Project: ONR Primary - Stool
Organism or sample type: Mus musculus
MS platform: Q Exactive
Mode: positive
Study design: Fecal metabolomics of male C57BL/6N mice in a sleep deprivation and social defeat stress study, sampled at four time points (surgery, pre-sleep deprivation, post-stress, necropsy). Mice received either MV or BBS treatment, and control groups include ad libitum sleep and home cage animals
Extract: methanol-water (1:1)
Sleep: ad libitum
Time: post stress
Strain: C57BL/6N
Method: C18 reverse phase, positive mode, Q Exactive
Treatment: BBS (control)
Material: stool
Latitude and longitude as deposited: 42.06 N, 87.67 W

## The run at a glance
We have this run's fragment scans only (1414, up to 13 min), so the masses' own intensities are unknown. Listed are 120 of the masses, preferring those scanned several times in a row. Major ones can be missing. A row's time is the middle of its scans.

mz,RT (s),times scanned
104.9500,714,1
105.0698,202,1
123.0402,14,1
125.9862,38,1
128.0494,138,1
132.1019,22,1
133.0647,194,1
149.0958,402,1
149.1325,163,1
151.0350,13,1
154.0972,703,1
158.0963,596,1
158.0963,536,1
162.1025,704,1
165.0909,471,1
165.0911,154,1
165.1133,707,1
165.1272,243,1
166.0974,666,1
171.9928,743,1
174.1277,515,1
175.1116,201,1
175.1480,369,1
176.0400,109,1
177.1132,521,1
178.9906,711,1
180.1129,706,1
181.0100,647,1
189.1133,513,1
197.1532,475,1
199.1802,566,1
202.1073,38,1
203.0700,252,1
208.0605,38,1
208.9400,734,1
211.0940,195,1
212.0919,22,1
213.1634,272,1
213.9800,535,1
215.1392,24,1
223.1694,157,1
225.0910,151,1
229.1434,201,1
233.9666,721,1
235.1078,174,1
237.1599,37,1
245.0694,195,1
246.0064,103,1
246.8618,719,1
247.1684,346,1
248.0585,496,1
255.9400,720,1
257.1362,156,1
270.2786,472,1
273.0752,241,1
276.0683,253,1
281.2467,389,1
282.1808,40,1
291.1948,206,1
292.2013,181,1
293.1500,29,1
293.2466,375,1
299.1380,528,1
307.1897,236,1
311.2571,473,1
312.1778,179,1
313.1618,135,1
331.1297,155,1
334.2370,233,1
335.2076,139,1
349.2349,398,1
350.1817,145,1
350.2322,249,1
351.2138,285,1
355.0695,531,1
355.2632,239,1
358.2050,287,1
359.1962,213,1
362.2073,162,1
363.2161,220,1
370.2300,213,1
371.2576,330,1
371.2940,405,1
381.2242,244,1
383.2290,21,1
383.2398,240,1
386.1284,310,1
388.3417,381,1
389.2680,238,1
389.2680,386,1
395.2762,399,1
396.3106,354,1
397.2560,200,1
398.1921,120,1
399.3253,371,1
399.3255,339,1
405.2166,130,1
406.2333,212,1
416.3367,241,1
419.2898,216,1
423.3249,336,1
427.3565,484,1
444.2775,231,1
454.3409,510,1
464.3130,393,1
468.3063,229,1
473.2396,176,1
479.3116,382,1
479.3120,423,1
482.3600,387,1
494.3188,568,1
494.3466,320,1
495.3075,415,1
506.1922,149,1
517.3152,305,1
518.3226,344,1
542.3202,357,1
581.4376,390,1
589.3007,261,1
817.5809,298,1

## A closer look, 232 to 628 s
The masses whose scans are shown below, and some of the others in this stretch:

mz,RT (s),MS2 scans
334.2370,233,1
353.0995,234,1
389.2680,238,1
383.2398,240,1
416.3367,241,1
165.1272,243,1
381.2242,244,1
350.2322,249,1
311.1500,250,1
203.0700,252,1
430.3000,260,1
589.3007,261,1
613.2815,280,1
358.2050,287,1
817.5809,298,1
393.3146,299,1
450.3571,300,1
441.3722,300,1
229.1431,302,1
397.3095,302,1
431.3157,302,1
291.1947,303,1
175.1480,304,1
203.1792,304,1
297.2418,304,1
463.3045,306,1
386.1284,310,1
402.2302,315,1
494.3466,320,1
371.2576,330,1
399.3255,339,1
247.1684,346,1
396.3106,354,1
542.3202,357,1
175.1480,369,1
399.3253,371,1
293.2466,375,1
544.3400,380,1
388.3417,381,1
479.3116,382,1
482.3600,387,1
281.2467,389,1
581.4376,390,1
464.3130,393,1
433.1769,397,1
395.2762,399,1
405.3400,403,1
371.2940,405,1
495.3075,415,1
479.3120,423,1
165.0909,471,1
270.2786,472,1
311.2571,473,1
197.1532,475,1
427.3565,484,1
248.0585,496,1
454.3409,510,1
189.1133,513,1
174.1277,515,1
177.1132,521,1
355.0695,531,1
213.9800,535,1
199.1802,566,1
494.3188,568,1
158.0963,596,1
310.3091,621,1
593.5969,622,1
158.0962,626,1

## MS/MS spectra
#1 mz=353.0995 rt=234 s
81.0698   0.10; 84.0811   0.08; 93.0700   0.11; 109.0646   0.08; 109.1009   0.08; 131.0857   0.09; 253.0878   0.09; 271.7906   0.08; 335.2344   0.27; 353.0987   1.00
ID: By mass alone: 131.0857 C10H11+, 109.1009 C8H13+, 109.0646 C7H9O+, 93.0700 C7H9+, 84.0811 C5H10N+, 81.0698 C6H9+. Commonly read as 84.0811 (lysine or pipecolate immonium), though other structures fit. Formula: undetermined. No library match.

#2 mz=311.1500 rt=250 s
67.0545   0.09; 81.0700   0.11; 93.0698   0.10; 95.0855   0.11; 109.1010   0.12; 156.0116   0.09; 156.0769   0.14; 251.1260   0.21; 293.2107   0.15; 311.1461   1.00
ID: The ion at 156.0769 would be the monomer if this is a proton-bound dimer. By mass alone: 109.1010 C8H13+, 95.0855 C7H11+, 93.0698 C7H9+, 81.0700 C6H9+, 67.0545 C5H7+. Formula: undetermined. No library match.

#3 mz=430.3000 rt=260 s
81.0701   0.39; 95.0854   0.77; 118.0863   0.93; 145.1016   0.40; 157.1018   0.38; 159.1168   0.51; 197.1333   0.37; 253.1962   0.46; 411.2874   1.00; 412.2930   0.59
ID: By mass alone: 159.1168 C12H15+, 157.1018 C12H13+, 145.1016 C11H13+, 118.0863 C5H12NO2+, 95.0854 C7H11+, 81.0701 C6H9+. Formula: undetermined. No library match.

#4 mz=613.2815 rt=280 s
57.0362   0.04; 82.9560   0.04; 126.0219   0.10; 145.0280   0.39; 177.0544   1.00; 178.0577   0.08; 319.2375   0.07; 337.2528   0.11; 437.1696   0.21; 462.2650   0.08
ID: Formula candidates: C26H49N2O10S2+, score 0.15. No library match.

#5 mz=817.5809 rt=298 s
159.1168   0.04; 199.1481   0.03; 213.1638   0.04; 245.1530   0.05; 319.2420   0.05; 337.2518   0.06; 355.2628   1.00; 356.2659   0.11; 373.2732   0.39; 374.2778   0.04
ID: Ion formula C48H81O10+; adduct and structure open. Class: Steroids and steroid derivatives.
Peaks:
159.1168 C12H15+
245.1530 C16H21O2+
319.2420 C24H31+
337.2518 C24H33O+
355.2628 C24H35O2+
373.2732 C24H37O3+

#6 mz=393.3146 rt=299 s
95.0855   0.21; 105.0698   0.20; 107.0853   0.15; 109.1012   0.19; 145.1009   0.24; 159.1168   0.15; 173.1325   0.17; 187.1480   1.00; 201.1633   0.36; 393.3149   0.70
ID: Ion formula C28H41O+; adduct and structure open.
Peaks:
95.0855 C7H11+
105.0698 C8H9+
107.0853 C8H11+
109.1012 C8H13+
145.1009 C11H13+
159.1168 C12H15+
173.1325 C13H17+
187.1480 C14H19+
201.1633 C15H21+
393.3149 precursor

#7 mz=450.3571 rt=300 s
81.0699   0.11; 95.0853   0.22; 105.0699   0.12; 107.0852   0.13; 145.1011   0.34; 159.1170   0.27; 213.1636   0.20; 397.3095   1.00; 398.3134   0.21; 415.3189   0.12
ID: Ion formula C27H48NO4+; adduct and structure open. Class: Steroids and steroid derivatives.
Peaks:
81.0699 C6H9+
95.0853 C7H11+
105.0699 C8H9+
107.0852 C8H11+
145.1011 C11H13+
159.1170 C12H15+
213.1636 C16H21+
397.3095 C27H41O2+
415.3189 C27H43O3+

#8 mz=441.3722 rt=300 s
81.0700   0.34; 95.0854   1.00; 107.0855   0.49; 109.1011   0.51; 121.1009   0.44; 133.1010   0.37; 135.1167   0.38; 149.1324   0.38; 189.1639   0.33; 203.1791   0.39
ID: Ion formula C30H49O2+; adduct and structure open. Class: Prenol lipids.
Peaks:
81.0700 C6H9+
95.0854 C7H11+
107.0855 C8H11+
109.1011 C8H13+
121.1009 C9H13+
133.1010 C10H13+
135.1167 C10H15+
149.1324 C11H17+
189.1639 C14H21+
203.1791 C15H23+

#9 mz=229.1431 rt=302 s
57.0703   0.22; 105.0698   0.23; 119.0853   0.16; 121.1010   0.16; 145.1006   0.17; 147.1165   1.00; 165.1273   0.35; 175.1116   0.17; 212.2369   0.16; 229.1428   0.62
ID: Likely formula C12H20O4 ([M+H]+, ion C12H21O4+).
Peaks:
57.0703 C4H9+
105.0698 C8H9+
119.0853 C9H11+
121.1010 C9H13+
145.1006 C11H13+
147.1165 C11H15+
165.1273 C11H17O+
175.1116 C12H15O+
229.1428 precursor

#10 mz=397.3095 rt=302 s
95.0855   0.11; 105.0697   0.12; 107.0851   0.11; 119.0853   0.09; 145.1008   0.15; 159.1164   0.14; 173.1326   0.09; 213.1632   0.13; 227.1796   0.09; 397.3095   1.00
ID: Ion formula C27H41O2+; adduct and structure open. Class: Steroids and steroid derivatives.
Peaks:
95.0855 C7H11+
105.0697 C8H9+
107.0851 C8H11+
119.0853 C9H11+
145.1008 C11H13+
159.1164 C12H15+
173.1326 C13H17+
213.1632 C16H21+
227.1796 C17H23+
397.3095 precursor

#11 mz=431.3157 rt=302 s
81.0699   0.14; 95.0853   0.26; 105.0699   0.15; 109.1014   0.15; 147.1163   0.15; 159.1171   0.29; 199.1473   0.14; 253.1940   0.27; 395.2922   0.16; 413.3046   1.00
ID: Ion formula C27H43O4+; adduct and structure open. Class: Steroids and steroid derivatives.
Peaks:
81.0699 C6H9+
95.0853 C7H11+
105.0699 C8H9+
109.1014 C8H13+
147.1163 C11H15+
159.1171 C12H15+
199.1473 C15H19+
253.1940 C19H25+
413.3046 C27H41O3+

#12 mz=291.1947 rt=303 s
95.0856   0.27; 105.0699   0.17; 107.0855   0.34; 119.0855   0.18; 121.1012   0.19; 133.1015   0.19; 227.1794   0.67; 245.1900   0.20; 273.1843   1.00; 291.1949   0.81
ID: Likely formula C18H26O3 ([M+H]+, ion C18H27O3+).
Peaks:
95.0856 C7H11+
105.0699 C8H9+
107.0855 C8H11+
119.0855 C9H11+
121.1012 C9H13+
133.1015 C10H13+
227.1794 C17H23+
245.1900 C17H25O+
273.1843 C18H25O2+
291.1949 precursor

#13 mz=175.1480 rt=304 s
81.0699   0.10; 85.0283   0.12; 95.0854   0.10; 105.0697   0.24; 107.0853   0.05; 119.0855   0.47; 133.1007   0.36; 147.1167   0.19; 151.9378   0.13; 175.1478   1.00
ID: Ion formula C13H19+; adduct and structure open.
Peaks:
81.0699 C6H9+
95.0854 C7H11+
105.0697 C8H9+
107.0853 C8H11+
119.0855 C9H11+
133.1007 C10H13+
147.1167 C11H15+
175.1478 precursor

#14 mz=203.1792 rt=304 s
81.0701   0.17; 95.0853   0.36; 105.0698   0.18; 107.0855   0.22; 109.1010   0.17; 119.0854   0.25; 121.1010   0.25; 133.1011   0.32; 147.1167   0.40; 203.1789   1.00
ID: Ion formula C15H23+; adduct and structure open.
Peaks:
81.0701 C6H9+
95.0853 C7H11+
105.0698 C8H9+
107.0855 C8H11+
109.1010 C8H13+
119.0854 C9H11+
121.1010 C9H13+
133.1011 C10H13+
147.1167 C11H15+
203.1789 precursor

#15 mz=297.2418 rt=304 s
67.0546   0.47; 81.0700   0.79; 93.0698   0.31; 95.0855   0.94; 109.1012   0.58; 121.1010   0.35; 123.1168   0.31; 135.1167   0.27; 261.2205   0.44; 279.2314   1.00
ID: Ion formula C18H33O3+; adduct and structure open.
Peaks:
67.0546 C5H7+
81.0700 C6H9+
93.0698 C7H9+
95.0855 C7H11+
109.1012 C8H13+
121.1010 C9H13+
123.1168 C9H15+
135.1167 C10H15+
261.2205 C18H29O+
279.2314 C18H31O2+

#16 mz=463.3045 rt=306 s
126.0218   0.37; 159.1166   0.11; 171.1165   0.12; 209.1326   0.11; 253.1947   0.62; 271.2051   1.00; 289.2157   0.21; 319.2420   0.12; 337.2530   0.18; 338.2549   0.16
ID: Likely formula C27H42O6 ([M+H]+, ion C27H43O6+).
Peaks:
159.1166 C12H15+
171.1165 C13H15+
209.1326 C16H17+
253.1947 C19H25+
271.2051 C19H27O+
289.2157 C19H29O2+
319.2420 C24H31+
337.2530 C24H33O+

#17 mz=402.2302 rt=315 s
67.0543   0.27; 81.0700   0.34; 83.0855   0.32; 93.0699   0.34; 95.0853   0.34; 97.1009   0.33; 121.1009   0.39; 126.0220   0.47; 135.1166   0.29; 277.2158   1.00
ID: A weak lead: FA 18:3;O amide of taurine, C20H35NO5S, [M+H]+.
Peaks:
67.0543 C5H7+
81.0700 C6H9+
83.0855 C6H11+
93.0699 C7H9+
95.0853 C7H11+
97.1009 C7H13+
121.1009 C9H13+
126.0220 C2H8NO3S+
135.1166 C10H15+
277.2158 C18H29O2+

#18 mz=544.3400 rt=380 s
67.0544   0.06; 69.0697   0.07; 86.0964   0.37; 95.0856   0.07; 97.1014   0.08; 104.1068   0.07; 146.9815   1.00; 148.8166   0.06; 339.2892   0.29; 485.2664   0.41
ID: Precursor loses C3H9N to 485.2664. By mass alone: 104.1068 C5H14NO+, 97.1014 C7H13+, 95.0856 C7H11+, 86.0964 C5H12N+, 69.0697 C5H9+, 67.0544 C5H7+. Commonly read as 86.0964 (leucine or isoleucine immonium), though other structures fit. Formula: undetermined. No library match.

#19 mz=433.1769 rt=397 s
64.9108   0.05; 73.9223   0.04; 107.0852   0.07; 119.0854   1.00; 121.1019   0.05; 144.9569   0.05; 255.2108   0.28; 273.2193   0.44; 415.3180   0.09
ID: By mass alone: 119.0854 C9H11+, 107.0852 C8H11+. Formula: undetermined. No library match.

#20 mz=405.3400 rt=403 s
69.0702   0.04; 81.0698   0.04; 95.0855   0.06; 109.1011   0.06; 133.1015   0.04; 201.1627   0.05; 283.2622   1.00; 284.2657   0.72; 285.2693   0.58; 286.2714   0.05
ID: By mass alone: 109.1011 C8H13+, 95.0855 C7H11+. Formula: undetermined. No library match.

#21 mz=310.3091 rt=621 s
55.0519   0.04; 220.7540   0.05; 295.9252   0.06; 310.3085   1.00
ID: Ion formula probably C20H40NO+. May be an in-source fragment.

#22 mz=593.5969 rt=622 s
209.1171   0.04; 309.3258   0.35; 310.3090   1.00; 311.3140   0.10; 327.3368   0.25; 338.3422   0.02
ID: Likely CCCCCCCCCCCCCCCCCC(=O)NCCNC(=O)CCCCCCCCCCCCCCCCC or a close isomer (C38H76N2O2, [M+H]+).
Peaks:
309.3258 C20H41N2+
310.3090 C20H40NO+
327.3368 C20H43N2O+

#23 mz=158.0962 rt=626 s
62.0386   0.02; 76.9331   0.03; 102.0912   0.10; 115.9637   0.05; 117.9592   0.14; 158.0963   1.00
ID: Likely inorganic or metal-containing ion. This scan alone may not settle the call.

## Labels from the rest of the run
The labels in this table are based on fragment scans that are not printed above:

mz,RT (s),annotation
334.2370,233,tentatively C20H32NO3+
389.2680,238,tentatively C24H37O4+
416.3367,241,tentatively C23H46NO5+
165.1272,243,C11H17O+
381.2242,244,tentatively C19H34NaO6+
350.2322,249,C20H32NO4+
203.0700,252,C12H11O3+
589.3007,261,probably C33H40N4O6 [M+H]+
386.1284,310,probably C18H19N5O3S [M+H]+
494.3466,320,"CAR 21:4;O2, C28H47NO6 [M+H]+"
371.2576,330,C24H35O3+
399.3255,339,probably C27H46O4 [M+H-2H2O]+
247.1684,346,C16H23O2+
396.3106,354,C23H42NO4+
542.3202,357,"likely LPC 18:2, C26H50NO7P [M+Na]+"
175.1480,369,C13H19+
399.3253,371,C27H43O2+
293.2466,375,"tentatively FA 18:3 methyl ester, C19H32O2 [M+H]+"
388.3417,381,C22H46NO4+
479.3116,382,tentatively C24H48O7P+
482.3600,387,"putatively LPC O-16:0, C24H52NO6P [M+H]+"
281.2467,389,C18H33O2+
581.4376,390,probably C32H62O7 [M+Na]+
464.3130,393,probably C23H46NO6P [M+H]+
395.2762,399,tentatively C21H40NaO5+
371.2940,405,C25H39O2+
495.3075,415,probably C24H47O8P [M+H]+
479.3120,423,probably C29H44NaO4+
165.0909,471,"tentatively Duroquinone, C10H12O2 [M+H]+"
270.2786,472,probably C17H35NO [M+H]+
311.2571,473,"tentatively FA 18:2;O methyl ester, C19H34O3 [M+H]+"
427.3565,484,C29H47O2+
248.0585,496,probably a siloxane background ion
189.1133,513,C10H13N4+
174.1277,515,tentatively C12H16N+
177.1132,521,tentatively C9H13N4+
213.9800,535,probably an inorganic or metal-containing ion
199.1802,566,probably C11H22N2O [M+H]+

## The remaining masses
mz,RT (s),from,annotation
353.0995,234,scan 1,no label
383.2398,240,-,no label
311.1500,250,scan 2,no label
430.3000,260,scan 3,no label
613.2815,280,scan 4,no label
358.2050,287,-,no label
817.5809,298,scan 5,C48H81O10+
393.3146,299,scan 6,C28H41O+
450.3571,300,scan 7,C27H48NO4+
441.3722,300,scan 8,C30H49O2+
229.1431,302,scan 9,probably C12H20O4 [M+H]+
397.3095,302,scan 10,C27H41O2+
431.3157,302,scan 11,C27H43O4+
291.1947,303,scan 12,probably C18H26O3 [M+H]+
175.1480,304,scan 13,C13H19+
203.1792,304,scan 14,C15H23+
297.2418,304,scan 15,C18H33O3+
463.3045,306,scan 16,probably C27H42O6 [M+H]+
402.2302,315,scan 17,"tentatively FA 18:3;O amide of taurine, C20H35NO5S [M+H]+"
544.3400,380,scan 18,no label
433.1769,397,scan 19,no label
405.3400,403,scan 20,no label
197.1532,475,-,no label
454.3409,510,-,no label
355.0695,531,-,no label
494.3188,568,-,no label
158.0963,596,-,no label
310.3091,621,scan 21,tentatively C20H40NO+
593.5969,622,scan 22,"likely CCCCCCCCCCCCCCCCCC(=O)NCCNC(=O)CCCCCCCCCCCCCCCCC or an isomer, C38H76N2O2 [M+H]+, usually a lab contaminant"
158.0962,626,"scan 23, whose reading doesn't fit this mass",no label